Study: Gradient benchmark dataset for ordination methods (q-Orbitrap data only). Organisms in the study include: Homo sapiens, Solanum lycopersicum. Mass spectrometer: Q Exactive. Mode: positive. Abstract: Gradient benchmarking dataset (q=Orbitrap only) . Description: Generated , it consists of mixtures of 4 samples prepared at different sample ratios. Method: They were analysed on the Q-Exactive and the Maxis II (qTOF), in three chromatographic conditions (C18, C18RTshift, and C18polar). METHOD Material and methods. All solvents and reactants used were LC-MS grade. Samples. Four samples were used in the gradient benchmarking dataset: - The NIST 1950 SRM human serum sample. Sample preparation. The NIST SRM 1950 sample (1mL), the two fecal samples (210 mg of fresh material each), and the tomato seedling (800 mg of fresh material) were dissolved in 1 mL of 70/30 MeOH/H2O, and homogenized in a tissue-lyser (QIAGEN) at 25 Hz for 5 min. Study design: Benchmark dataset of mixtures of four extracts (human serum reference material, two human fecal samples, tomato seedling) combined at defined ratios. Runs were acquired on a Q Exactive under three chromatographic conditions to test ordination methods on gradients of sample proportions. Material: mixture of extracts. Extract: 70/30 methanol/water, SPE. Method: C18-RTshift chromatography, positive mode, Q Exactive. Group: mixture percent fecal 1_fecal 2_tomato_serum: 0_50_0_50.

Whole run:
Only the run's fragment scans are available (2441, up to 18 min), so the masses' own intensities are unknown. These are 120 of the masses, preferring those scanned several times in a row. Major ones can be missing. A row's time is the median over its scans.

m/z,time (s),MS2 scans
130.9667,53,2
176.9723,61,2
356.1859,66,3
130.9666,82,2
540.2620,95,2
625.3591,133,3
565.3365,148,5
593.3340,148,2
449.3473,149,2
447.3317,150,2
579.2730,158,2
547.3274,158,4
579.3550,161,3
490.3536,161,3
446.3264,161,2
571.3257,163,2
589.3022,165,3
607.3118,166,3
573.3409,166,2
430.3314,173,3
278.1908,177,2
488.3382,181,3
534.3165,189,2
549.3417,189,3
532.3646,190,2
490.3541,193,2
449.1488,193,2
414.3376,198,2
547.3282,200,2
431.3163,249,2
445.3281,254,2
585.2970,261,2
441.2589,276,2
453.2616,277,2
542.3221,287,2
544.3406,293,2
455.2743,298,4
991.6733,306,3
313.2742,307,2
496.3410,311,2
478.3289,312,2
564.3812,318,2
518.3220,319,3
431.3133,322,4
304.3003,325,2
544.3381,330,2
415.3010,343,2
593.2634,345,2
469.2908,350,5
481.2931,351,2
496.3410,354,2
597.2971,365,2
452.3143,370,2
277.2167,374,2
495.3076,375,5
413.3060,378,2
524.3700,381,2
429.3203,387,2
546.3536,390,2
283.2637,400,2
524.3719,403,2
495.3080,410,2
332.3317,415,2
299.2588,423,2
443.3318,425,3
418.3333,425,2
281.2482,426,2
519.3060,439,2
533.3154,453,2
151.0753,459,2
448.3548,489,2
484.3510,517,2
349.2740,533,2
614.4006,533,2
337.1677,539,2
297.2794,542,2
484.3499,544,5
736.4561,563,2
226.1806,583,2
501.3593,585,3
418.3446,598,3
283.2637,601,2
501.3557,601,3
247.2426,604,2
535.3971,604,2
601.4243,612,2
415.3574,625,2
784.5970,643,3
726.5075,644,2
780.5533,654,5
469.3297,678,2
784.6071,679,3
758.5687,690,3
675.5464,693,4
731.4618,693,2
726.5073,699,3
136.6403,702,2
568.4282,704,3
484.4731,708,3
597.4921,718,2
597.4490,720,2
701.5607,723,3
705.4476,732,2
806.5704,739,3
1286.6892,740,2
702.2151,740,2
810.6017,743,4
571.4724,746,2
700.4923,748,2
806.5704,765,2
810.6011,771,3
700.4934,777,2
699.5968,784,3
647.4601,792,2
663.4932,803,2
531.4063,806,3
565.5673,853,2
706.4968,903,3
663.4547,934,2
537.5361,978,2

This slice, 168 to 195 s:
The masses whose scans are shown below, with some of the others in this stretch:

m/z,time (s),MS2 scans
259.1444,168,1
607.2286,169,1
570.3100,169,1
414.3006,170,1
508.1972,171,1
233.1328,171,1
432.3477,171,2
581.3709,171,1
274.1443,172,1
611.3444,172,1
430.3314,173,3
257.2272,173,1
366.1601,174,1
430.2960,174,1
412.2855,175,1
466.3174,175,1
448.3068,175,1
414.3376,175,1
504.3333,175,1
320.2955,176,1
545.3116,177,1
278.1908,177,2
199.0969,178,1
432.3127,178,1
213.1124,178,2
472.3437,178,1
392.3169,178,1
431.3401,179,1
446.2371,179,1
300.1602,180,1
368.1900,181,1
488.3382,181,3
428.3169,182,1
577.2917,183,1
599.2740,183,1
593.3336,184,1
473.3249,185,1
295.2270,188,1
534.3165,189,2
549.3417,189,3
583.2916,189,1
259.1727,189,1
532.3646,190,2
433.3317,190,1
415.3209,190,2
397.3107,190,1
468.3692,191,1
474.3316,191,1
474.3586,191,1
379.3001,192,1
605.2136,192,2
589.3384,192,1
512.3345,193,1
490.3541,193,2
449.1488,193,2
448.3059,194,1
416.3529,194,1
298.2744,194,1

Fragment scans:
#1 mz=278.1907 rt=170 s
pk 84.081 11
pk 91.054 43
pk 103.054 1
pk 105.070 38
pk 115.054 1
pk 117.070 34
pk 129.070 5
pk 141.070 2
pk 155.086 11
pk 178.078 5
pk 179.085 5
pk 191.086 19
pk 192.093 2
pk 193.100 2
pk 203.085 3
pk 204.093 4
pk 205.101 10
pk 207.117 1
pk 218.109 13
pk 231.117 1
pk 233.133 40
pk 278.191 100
C20H23N, seen as [M+H]+. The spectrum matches Amitriptyline, C1Cc2ccccc2C(=CCCN(C)C)c2ccccc21 (MSI level 2).
Annotated peaks: 84.081 = C5H10N+; 91.054 = C7H7+ benzyl/tropylium; 103.054 = C8H7+; 105.070 = C8H9+; 115.054 = C9H7+; 117.070 = C9H9+; 129.070 = C10H9+; 141.070 = C11H9+; 155.086 = C12H11+; 178.078 = C14H10+•; 179.085 = C14H11+; 191.086 = C15H11+; 205.101 = C16H13+; 207.117 = C16H15+; 218.109 = C17H14+•; 233.133 = C18H17+; 278.191 = C20H24N+ precursor

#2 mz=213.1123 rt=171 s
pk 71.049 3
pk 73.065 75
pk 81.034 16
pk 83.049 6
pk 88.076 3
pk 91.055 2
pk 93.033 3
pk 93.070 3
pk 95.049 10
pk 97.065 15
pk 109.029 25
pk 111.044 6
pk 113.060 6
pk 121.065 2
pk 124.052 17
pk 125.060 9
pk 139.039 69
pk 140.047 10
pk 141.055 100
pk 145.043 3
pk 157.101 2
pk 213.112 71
C11H17O4+; most likely C11H16O4 as [M+H]+. No structure assigned. Confidence 0.84.
Annotated peaks: 73.065 = C4H9O+; 81.034 = C5H5O+; 83.049 = C5H7O+; 95.049 = C6H7O+; 97.065 = C6H9O+; 109.029 = C6H5O2+; 111.044 = C6H7O2+; 113.060 = C6H9O2+; 124.052 = C7H8O2+•; 125.060 = C7H9O2+; 139.039 = C7H7O3+; 141.055 = C7H9O3+; 213.112 = C11H17O4+ precursor

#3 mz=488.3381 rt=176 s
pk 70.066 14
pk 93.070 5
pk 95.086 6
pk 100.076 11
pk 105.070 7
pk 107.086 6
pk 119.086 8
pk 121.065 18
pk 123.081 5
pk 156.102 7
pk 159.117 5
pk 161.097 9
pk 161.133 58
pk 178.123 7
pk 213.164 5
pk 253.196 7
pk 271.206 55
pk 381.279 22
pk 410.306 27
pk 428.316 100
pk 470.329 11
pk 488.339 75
The ion is C29H46NO5+. Confidence 1.00.
Annotated peaks: 70.066 = C4H8N+; 93.070 = C7H9+; 95.086 = C7H11+; 100.076 = C5H10NO+; 105.070 = C8H9+; 107.086 = C8H11+; 119.086 = C9H11+; 121.065 = C8H9O+; 123.081 = C8H11O+; 156.102 = C8H14NO2+; 159.117 = C12H15+; 161.097 = C11H13O+; 161.133 = C12H17+; 178.123 = C11H16NO+; 213.164 = C16H21+; 253.196 = C19H25+; 271.206 = C19H27O+; 381.279 = C26H37O2+; 410.306 = C27H40NO2+; 428.316 = C27H42NO3+; 470.329 = C29H44NO4+; 488.339 = C29H46NO5+ precursor

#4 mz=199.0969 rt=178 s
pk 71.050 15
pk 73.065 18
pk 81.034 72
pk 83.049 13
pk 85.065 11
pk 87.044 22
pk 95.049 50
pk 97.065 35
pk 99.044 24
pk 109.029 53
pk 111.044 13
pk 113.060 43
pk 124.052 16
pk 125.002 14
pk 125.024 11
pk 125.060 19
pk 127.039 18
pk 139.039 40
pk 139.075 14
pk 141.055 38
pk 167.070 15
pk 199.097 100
C10H15O4+; most likely C10H14O4 as [M+H]+. No structure assigned. Confidence 0.74.
Chance of each structure for C10H14O4 [M+H]+: 2-[5-(methoxymethyl)furan-2-yl]-1,3-dioxane, COCc1ccc(C2OCCCO2)o1, p=0.19; none of these, p=0.81
Annotated peaks: 71.050 = C4H7O+; 73.065 = C4H9O+; 81.034 = C5H5O+; 83.049 = C5H7O+; 85.065 = C5H9O+; 87.044 = C4H7O2+; 95.049 = C6H7O+; 97.065 = C6H9O+; 99.044 = C5H7O2+; 109.029 = C6H5O2+; 111.044 = C6H7O2+; 113.060 = C6H9O2+; 124.052 = C7H8O2+•; 125.024 = C6H5O3+; 125.060 = C7H9O2+; 127.039 = C6H7O3+; 139.039 = C7H7O3+; 139.075 = C8H11O2+; 141.055 = C7H9O3+; 167.070 = C9H11O3+; 199.097 = C10H15O4+ precursor

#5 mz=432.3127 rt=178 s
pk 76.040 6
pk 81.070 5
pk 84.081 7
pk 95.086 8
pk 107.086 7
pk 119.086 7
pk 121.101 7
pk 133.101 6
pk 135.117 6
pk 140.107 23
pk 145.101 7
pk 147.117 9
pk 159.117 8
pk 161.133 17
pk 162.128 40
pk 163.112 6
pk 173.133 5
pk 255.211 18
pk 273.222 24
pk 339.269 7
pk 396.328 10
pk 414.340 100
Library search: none. No formula scored well. Low-mass fragments fit 173.133 C13H17+, 163.112 C11H15O+, 162.128 C11H16N+, 161.133 C12H17+, 159.117 C12H15+, 147.117 C11H15+, 145.101 C11H13+, 140.107 C8H14NO+, 135.117 C10H15+, 133.101 C10H13+, 119.086 C9H11+, 107.086 C8H11+, 95.086 C7H11+, 84.081 C5H10N+, 81.070 C6H9+, 76.040 C2H6NO2+.

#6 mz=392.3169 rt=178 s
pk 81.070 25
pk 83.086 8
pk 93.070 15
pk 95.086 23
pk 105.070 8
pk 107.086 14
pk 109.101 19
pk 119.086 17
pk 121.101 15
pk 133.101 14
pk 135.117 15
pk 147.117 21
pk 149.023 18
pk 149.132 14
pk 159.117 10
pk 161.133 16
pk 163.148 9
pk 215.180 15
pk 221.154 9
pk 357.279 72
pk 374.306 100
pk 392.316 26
[M+H]+ of C24H41NO3; a weak lead is CC(CCC(=O)O)C1CCC2C3C(O)CC4CC(N)CCC4(C)C3CCC12C or something close to it. Confidence 0.51.
Chance of each structure for C24H41NO3 [M+H]+: CC(CCC(=O)O)C1CCC2C3C(O)CC4CC(N)CCC4(C)C3CCC12C, p=0.07; CC(CCC(=O)O)C1CCC2C3CCC4CC(N)CCC4(C)C3CC(O)C12C, p=0.07; none of these, p=0.86
Annotated peaks: 81.070 = C6H9+; 83.086 = C6H11+; 93.070 = C7H9+; 95.086 = C7H11+; 105.070 = C8H9+; 107.086 = C8H11+; 109.101 = C8H13+; 119.086 = C9H11+; 133.101 = C10H13+; 135.117 = C10H15+; 147.117 = C11H15+; 149.023 = C8H5O3+; 149.132 = C11H17+; 159.117 = C12H15+; 161.133 = C12H17+; 163.148 = C12H19+; 215.180 = C16H23+; 221.154 = C14H21O2+; 357.279 = C24H37O2+; 374.306 = C24H40NO2+; 392.316 = C24H42NO3+ precursor

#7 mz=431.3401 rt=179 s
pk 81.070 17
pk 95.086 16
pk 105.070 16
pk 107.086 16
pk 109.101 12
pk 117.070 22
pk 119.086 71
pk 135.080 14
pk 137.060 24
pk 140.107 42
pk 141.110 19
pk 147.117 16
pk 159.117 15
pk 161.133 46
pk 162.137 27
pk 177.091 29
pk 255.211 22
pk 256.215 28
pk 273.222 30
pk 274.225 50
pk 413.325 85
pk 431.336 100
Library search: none. No formula scored well. Low-mass fragments fit 161.133 C12H17+, 159.117 C12H15+, 147.117 C11H15+, 140.107 C8H14NO+, 137.060 C8H9O2+, 135.080 C9H11O+, 119.086 C9H11+, 117.070 C9H9+, 109.101 C8H13+, 107.086 C8H11+, 105.070 C8H9+, 95.086 C7H11+, 81.070 C6H9+.

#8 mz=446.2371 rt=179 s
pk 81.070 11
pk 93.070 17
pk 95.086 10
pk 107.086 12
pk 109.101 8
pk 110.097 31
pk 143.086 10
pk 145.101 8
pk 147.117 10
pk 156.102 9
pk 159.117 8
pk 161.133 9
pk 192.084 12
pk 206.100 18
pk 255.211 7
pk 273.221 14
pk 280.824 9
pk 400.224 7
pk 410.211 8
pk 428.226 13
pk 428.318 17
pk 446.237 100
Tentative composition C25H36NO4S+. Confidence 0.76.
Annotated peaks: 81.070 = C6H9+; 93.070 = C7H9+; 95.086 = C7H11+; 107.086 = C8H11+; 109.101 = C8H13+; 110.097 = C7H12N+; 143.086 = C11H11+; 145.101 = C11H13+; 147.117 = C11H15+; 156.102 = C8H14NO2+; 159.117 = C12H15+; 161.133 = C12H17+; 192.084 = C11H14NS+; 206.100 = C12H16NS+; 255.211 = C19H27+; 273.221 = C19H29O+; 428.226 = C25H34NO3S+; 446.237 = C25H36NO4S+ precursor

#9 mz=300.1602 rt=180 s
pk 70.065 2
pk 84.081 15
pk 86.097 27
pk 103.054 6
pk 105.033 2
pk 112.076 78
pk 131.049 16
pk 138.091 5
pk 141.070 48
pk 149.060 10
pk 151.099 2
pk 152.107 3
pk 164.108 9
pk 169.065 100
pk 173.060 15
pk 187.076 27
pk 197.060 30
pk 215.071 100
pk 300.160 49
Tentatively O=C(C=CC=CC=Cc1ccc(O)c(O)c1)N1CCCCC1 (C18H21NO3, [M+H]+). Confidence 0.54.
Chance of each structure for C18H21NO3 [M+H]+: O=C(C=CC=CC=Cc1ccc(O)c(O)c1)N1CCCCC1, p=0.54; none of these, p=0.46
Annotated peaks: 84.081 = C5H10N+; 86.097 = C5H12N+; 103.054 = C8H7+; 112.076 = C6H10NO+; 131.049 = C9H7O+; 138.091 = C8H12NO+; 141.070 = C11H9+; 149.060 = C9H9O2+; 164.108 = C10H14NO+; 169.065 = C12H9O+; 173.060 = C11H9O2+; 187.076 = C12H11O2+; 197.060 = C13H9O2+; 215.071 = C13H11O3+; 300.160 = C18H22NO3+ precursor

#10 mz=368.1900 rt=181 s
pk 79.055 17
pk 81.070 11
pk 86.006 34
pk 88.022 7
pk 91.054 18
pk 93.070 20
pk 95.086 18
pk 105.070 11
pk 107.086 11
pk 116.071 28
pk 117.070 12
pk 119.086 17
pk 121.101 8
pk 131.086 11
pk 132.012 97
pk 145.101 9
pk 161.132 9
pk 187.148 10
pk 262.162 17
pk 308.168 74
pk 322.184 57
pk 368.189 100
C19H30NO4S+; most likely C19H29NO4S as [M+H]+. No structure assigned. Confidence 0.90.
Annotated peaks: 79.055 = C6H7+; 81.070 = C6H9+; 86.006 = C3H4NS+; 88.022 = C3H6NS+; 91.054 = C7H7+; 93.070 = C7H9+; 95.086 = C7H11+; 105.070 = C8H9+; 107.086 = C8H11+; 116.071 = C5H10NO2+; 117.070 = C9H9+; 119.086 = C9H11+; 131.086 = C10H11+; 132.012 = C4H6NO2S+; 145.101 = C11H13+; 161.132 = C12H17+; 187.148 = C14H19+; 262.162 = C16H24NS+; 308.168 = C17H26NO2S+; 322.184 = C18H28NO2S+; 368.189 = C19H30NO4S+ precursor

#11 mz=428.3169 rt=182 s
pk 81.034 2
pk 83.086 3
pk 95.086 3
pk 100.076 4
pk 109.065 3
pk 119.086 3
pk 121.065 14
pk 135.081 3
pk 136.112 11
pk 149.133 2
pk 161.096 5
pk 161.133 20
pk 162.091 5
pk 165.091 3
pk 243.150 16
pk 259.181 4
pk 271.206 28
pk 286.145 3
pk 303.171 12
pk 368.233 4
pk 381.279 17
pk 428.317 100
Tentative composition C27H42NO3+. Confidence 0.83.
Annotated peaks: 81.034 = C5H5O+; 83.086 = C6H11+; 95.086 = C7H11+; 100.076 = C5H10NO+; 109.065 = C7H9O+; 119.086 = C9H11+; 121.065 = C8H9O+; 135.081 = C9H11O+; 136.112 = C9H14N+; 149.133 = C11H17+; 161.096 = C11H13O+; 161.133 = C12H17+; 162.091 = C10H12NO+; 165.091 = C10H13O2+; 271.206 = C19H27O+; 286.145 = C17H20NO3+; 381.279 = C26H37O2+; 428.317 = C27H42NO3+ precursor

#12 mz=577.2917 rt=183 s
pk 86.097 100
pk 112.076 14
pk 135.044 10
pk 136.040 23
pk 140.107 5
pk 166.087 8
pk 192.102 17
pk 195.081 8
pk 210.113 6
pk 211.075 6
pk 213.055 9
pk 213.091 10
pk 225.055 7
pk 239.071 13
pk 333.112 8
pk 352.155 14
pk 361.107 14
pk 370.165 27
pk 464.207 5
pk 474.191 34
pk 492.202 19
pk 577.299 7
C33H41N2O7+; most likely C33H40N2O7 as [M+H]+. No structure assigned. Confidence 0.76.
Annotated peaks: 86.097 = C5H12N+; 112.076 = C6H10NO+; 135.044 = C8H7O2+; 136.040 = C7H6NO2+; 140.107 = C8H14NO+; 166.087 = C9H12NO2+; 192.102 = C11H14NO2+; 195.081 = C14H11O+; 210.113 = C11H16NO3+; 211.075 = C14H11O2+; 213.055 = C13H9O3+; 213.091 = C14H13O2+; 225.055 = C14H9O3+; 239.071 = C15H11O3+; 333.112 = C21H17O4+; 352.155 = C21H22NO4+; 361.107 = C22H17O5+; 370.165 = C21H24NO5+; 464.207 = C27H30NO6+; 474.191 = C28H28NO6+; 492.202 = C28H30NO7+

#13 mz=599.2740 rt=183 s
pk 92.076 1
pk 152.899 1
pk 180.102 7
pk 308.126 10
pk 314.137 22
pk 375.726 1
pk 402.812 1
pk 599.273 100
Elutes with scan 12, and together they fit one molecule, C33H40N2O7, as [M+H]+ there and [M+Na]+ here. The ion is then C33H40N2NaO7+.
Annotated peaks: 180.102 = C10H14NO2+; 308.126 = C17H19NNaO3+; 314.137 = C16H21NNaO4+; 599.273 = C33H40N2NaO7+ precursor

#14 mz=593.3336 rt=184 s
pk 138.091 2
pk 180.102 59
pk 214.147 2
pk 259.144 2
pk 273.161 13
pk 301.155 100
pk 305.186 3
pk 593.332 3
The ion is C33H45N4O6+. Confidence 0.92. Likely class: Tetrapyrroles and derivatives.
Annotated peaks: 180.102 = C10H14NO2+; 273.161 = C16H21N2O2+; 301.155 = C17H21N2O3+; 593.332 = C33H45N4O6+ precursor

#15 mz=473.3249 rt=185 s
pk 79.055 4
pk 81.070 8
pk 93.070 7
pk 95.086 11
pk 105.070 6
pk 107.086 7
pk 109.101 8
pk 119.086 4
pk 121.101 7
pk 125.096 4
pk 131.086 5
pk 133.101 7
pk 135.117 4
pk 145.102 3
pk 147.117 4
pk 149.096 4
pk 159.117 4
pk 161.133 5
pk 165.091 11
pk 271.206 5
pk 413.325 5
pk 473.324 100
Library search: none. No formula scored well. Low-mass fragments fit 165.091 C10H13O2+, 161.133 C12H17+, 159.117 C12H15+, 147.117 C11H15+, 145.102 C11H13+, 135.117 C10H15+, 133.101 C10H13+, 131.086 C10H11+, 125.096 C8H13O+, 119.086 C9H11+, 109.101 C8H13+, 107.086 C8H11+, 105.070 C8H9+, 95.086 C7H11+, 93.070 C7H9+, 81.070 C6H9+, 79.055 C6H7+.

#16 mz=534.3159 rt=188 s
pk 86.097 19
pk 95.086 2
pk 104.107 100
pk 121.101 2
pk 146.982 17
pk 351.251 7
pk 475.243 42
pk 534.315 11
Tentatively the lipid LPC 16:0;O (C24H50NO8P, [M+Na]+). Confidence 0.96.
Annotated peaks: 86.097 = C5H12N+; 104.107 = C5H14NO+; 146.982 = C2H5NaO4P+; 351.251 = C19H36NaO4+; 475.243 = C21H41NaO8P+; 534.315 = C24H50NNaO8P+ precursor

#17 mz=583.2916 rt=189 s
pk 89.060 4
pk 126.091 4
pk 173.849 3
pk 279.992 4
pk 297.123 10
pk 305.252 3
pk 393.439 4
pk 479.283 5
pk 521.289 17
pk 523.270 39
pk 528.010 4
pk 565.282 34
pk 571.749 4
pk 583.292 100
C34H39N4O5+; most likely C34H38N4O5 as [M+H]+. No structure assigned. Confidence 0.83.
Annotated peaks: 126.091 = C7H12NO+; 297.123 = C17H17N2O3+; 479.283 = C33H37NO2+•; 523.270 = C32H35N4O3+; 565.282 = C34H37N4O4+; 583.292 = C34H39N4O5+ precursor

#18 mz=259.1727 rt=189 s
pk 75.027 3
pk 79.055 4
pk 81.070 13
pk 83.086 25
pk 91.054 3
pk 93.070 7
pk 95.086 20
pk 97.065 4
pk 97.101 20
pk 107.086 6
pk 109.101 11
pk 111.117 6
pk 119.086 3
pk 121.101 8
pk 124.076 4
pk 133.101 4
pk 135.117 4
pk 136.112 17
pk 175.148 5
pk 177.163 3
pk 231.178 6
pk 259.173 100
The ion is C14H27O2S+. Confidence 0.97.
Annotated peaks: 75.027 = C3H7S+; 79.055 = C6H7+; 81.070 = C6H9+; 83.086 = C6H11+; 91.054 = C7H7+; 93.070 = C7H9+; 95.086 = C7H11+; 97.065 = C6H9O+; 97.101 = C7H13+; 107.086 = C8H11+; 109.101 = C8H13+; 111.117 = C8H15+; 119.086 = C9H11+; 133.101 = C10H13+; 135.117 = C10H15+; 175.148 = C13H19+; 177.163 = C13H21+; 231.178 = C13H27OS+; 259.173 = C14H27O2S+ precursor

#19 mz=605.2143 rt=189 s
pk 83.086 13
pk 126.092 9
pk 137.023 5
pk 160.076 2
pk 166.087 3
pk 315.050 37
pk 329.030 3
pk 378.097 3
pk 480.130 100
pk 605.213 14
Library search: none. Formula candidates: C32H33N2O10+ 0.33. Low-mass fragments fit 126.092 C7H12NO+, 83.086 C6H11+.

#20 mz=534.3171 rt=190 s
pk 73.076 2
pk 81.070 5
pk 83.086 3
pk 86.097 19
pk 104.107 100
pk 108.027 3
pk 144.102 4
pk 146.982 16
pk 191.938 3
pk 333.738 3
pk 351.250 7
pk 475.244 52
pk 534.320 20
Tentatively the lipid LPC 16:0;O (C24H50NO8P, [M+Na]+). Confidence 0.96.
Annotated peaks: 81.070 = C6H9+; 86.097 = C5H12N+; 104.107 = C5H14NO+; 144.102 = C7H14NO2+; 146.982 = C2H5NaO4P+; 351.250 = C19H36NaO4+; 475.244 = C21H41NaO8P+; 534.320 = C24H50NNaO8P+ precursor

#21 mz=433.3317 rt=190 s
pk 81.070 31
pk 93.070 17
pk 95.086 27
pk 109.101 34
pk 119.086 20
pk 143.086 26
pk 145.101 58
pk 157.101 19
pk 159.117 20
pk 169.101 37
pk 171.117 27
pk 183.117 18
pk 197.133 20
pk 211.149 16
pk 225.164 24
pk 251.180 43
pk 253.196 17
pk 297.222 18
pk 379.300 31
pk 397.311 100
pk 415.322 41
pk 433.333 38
The ion is C27H45O4+. Confidence 1.00.
Annotated peaks: 81.070 = C6H9+; 93.070 = C7H9+; 95.086 = C7H11+; 109.101 = C8H13+; 119.086 = C9H11+; 143.086 = C11H11+; 145.101 = C11H13+; 157.101 = C12H13+; 159.117 = C12H15+; 169.101 = C13H13+; 171.117 = C13H15+; 183.117 = C14H15+; 197.133 = C15H17+; 211.149 = C16H19+; 225.164 = C17H21+; 379.300 = C27H39O+; 397.311 = C27H41O2+; 415.322 = C27H43O3+; 433.333 = C27H45O4+ precursor

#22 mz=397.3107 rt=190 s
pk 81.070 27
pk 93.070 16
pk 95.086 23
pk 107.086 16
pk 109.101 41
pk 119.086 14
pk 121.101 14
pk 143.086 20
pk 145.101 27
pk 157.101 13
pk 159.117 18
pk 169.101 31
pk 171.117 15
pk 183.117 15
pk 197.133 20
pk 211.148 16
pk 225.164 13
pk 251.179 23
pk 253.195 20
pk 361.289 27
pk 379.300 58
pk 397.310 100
The ion is C27H41O2+. Confidence 1.00.
Annotated peaks: 81.070 = C6H9+; 93.070 = C7H9+; 95.086 = C7H11+; 107.086 = C8H11+; 109.101 = C8H13+; 119.086 = C9H11+; 143.086 = C11H11+; 145.101 = C11H13+; 157.101 = C12H13+; 159.117 = C12H15+; 169.101 = C13H13+; 171.117 = C13H15+; 183.117 = C14H15+; 197.133 = C15H17+; 211.148 = C16H19+; 225.164 = C17H21+; 251.179 = C19H23+; 253.195 = C19H25+; 361.289 = C27H37+; 379.300 = C27H39O+; 397.310 = C27H41O2+ precursor

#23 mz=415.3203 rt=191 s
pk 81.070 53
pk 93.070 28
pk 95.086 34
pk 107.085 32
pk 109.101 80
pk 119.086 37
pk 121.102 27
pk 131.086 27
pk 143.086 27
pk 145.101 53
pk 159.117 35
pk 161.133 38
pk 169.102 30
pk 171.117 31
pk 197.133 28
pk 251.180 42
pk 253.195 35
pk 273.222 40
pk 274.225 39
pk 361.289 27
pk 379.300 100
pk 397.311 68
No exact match. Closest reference: 5beta-Bufol, CC(CCCC(C)(O)CO)C1CCC2C3C(O)CC4CC(O)CCC4(C)C3CC(O)C12C ([M+H-2H2O]+ 417.3363), shifted by -2.0157 (-H2). (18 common, 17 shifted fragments) That gives C27H43O3+. The link is tentative.
Annotated peaks: 93.070 = C7H9+; 95.086 = C7H11+; 107.085 = C8H11+; 109.101 = C8H13+; 119.086 = C9H11+; 131.086 = C10H11+; 143.086 = C11H11+; 145.101 = C11H13+; 159.117 = C12H15+; 161.133 = C12H17+; 169.102 = C13H13+; 171.117 = C13H15+; 197.133 = C15H17+; 253.195 = C19H25+; 273.222 = C19H29O+; 361.289 = C27H37+; 379.300 = C27H39O+; 397.311 = C27H41O2+

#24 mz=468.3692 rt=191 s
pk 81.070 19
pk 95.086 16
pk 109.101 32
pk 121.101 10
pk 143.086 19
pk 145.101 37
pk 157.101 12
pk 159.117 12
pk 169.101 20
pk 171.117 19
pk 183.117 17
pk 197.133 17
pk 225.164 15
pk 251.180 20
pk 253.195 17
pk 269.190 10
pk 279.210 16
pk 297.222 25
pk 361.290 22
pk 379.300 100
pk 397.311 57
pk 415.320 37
C27H50NO5+; most likely C27H46O5 as [M+NH4]+. No structure assigned. Confidence 0.94.
Annotated peaks: 81.070 = C6H9+; 95.086 = C7H11+; 109.101 = C8H13+; 143.086 = C11H11+; 145.101 = C11H13+; 157.101 = C12H13+; 159.117 = C12H15+; 169.101 = C13H13+; 171.117 = C13H15+; 183.117 = C14H15+; 197.133 = C15H17+; 225.164 = C17H21+; 251.180 = C19H23+; 253.195 = C19H25+; 379.300 = C27H39O+; 397.311 = C27H41O2+; 415.320 = C27H43O3+

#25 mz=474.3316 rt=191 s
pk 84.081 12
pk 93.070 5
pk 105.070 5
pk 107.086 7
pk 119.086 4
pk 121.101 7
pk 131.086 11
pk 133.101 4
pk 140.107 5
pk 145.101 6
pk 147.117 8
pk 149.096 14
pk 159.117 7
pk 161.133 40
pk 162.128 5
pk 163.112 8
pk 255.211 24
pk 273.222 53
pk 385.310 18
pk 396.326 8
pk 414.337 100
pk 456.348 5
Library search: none. No formula scored well. Low-mass fragments fit 163.112 C11H15O+, 162.128 C11H16N+, 161.133 C12H17+, 159.117 C12H15+, 149.096 C10H13O+, 147.117 C11H15+, 145.101 C11H13+, 131.086 C10H11+, 107.086 C8H11+, 84.081 C5H10N+.

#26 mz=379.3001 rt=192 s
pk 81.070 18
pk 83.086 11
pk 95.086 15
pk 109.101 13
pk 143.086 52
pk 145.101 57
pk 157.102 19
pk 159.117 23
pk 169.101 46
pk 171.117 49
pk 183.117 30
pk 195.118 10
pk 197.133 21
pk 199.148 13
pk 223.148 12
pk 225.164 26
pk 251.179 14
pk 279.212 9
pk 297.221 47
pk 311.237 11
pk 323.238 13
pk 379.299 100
The ion is C27H39O+. Confidence 1.00. Likely class: Steroids and steroid derivatives.
Annotated peaks: 81.070 = C6H9+; 83.086 = C6H11+; 95.086 = C7H11+; 109.101 = C8H13+; 143.086 = C11H11+; 145.101 = C11H13+; 157.102 = C12H13+; 159.117 = C12H15+; 169.101 = C13H13+; 171.117 = C13H15+; 183.117 = C14H15+; 195.118 = C15H15+; 197.133 = C15H17+; 199.148 = C15H19+; 223.148 = C17H19+; 225.164 = C17H21+; 251.179 = C19H23+; 279.212 = C21H27+; 297.221 = C21H29O+; 311.237 = C22H31O+; 323.238 = C23H31O+; 379.299 = C27H39O+ precursor

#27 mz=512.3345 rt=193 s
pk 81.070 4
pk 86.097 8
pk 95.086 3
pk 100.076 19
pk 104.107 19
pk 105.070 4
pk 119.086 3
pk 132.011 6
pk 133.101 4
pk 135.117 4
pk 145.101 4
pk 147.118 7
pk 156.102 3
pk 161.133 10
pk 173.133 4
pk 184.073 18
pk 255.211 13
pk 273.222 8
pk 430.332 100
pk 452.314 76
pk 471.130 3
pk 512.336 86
Appears at about the same time as scan 16, and together they fit one molecule, C24H50NO8P, as [M+Na]+ there and [M+H]+ here. From this scan alone: C29H47NNaO5+; most likely C29H47NO5 as [M+Na]+. No structure assigned. Confidence 0.92. Likely class: Steroids and steroid derivatives.
Chance of each structure for C29H47NO5 [M+Na]+: CC(=O)OC1CC(CO)CNC12OC1CC3C4CCC5CC(O)CCC5(C)C4CCC3(C)C1C2C (in silico), p=0.15; CC(=O)OC1CCC2(C)C(CCC3C2CCC2(C)C3CC3OC4(NCC(CO)CC4O)C(C)C32)C1 (in silico), p=0.06; none of these, p=0.79
Annotated peaks: 86.097 = C5H12N+; 100.076 = C5H10NO+; 104.107 = C5H14NO+; 135.117 = C10H15+; 145.101 = C11H13+; 147.118 = C11H15+; 161.133 = C12H17+; 255.211 = C19H27+; 273.222 = C19H29O+; 430.332 = C27H44NO3+; 452.314 = C27H43NNaO3+; 512.336 = C29H47NNaO5+ precursor

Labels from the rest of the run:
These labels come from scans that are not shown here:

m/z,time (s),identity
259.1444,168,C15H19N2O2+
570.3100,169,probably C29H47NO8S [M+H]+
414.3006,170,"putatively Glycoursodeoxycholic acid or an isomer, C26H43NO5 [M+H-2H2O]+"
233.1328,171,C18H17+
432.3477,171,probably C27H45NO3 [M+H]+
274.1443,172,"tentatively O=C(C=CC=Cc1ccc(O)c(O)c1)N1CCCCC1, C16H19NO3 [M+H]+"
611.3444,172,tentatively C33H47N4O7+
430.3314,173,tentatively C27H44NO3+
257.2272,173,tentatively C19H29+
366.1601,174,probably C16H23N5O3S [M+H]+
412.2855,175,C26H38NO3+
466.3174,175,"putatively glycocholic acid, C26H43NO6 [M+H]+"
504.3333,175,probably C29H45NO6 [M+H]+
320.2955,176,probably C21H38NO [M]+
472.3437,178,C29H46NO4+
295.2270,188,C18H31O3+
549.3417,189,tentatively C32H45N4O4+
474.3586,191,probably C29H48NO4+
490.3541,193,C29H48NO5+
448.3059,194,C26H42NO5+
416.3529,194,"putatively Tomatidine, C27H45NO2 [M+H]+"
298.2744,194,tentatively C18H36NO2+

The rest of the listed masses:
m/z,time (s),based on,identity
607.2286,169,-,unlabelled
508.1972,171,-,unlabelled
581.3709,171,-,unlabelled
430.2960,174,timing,probably [M+H-2H2O]+ of the molecule that gives 466.3174 (putatively glycocholic acid)
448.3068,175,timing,probably [M+H-H2O]+ of the molecule that gives 466.3174 (putatively glycocholic acid)
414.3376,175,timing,probably [M+H-H2O]+ of the molecule that gives 432.3477 (C27H45NO3)
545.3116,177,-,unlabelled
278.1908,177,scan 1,"putatively Amitriptyline, C20H23N [M+H]+"
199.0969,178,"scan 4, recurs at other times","probably C10H14O4 [M+H]+ (perhaps background, or a peak's tail)"
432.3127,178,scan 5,unlabelled
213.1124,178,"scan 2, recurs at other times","probably C11H16O4 [M+H]+ (perhaps background, or a peak's tail)"
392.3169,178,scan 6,"tentatively CC(CCC(=O)O)C1CCC2C3C(O)CC4CC(N)CCC4(C)C3CCC12C or an isomer, C24H41NO3 [M+H]+"
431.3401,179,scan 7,unlabelled
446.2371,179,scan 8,tentatively C25H36NO4S+
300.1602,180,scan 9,"tentatively O=C(C=CC=CC=Cc1ccc(O)c(O)c1)N1CCCCC1, C18H21NO3 [M+H]+"
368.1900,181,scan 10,probably C19H29NO4S [M+H]+
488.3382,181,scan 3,C29H46NO5+
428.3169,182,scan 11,tentatively C27H42NO3+
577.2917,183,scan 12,probably C33H40N2O7 [M+H]+
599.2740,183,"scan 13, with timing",probably [M+Na]+ of the molecule that gives 577.2917 (C33H40N2O7)
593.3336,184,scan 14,C33H45N4O6+
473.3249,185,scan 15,unlabelled
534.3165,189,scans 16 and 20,"tentatively LPC 16:0;O, C24H50NO8P [M+Na]+"
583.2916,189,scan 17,probably C34H38N4O5 [M+H]+
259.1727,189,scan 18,C14H27O2S+
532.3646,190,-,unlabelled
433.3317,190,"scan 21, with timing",probably [M+H-H2O]+ of the molecule that gives 468.3692 (C27H46O5)
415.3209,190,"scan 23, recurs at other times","C27H43O3+ (perhaps background, or a peak's tail)"
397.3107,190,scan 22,C27H41O2+
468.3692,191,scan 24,probably C27H46O5 [M+NH4]+
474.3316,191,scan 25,unlabelled
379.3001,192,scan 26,C27H39O+
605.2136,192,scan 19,unlabelled
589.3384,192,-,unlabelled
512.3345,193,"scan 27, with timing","probably C29H47NO5 [M+Na]+, though it may just be [M+H]+ of the molecule that gives 534.3165 (tentatively LPC 16:0;O)"
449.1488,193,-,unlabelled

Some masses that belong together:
- At 171 s, 2 masses probably come from one molecule, C27H45NO3: 432.3477 [M+H]+ and 414.3376 [M+H-H2O]+.
- At 175 s, 3 masses probably come from one molecule, putatively glycocholic acid (C26H43NO6): 466.3174 [M+H]+, 448.3068 [M+H-H2O]+ and 430.2960 [M+H-2H2O]+.
- At 183 s, 2 masses probably come from one molecule, C33H40N2O7: 577.2917 [M+H]+ and 599.2740 [M+Na]+.
- At 191 s, 2 masses probably come from one molecule, C27H46O5: 468.3692 [M+NH4]+ and 433.3317 [M+H-H2O]+.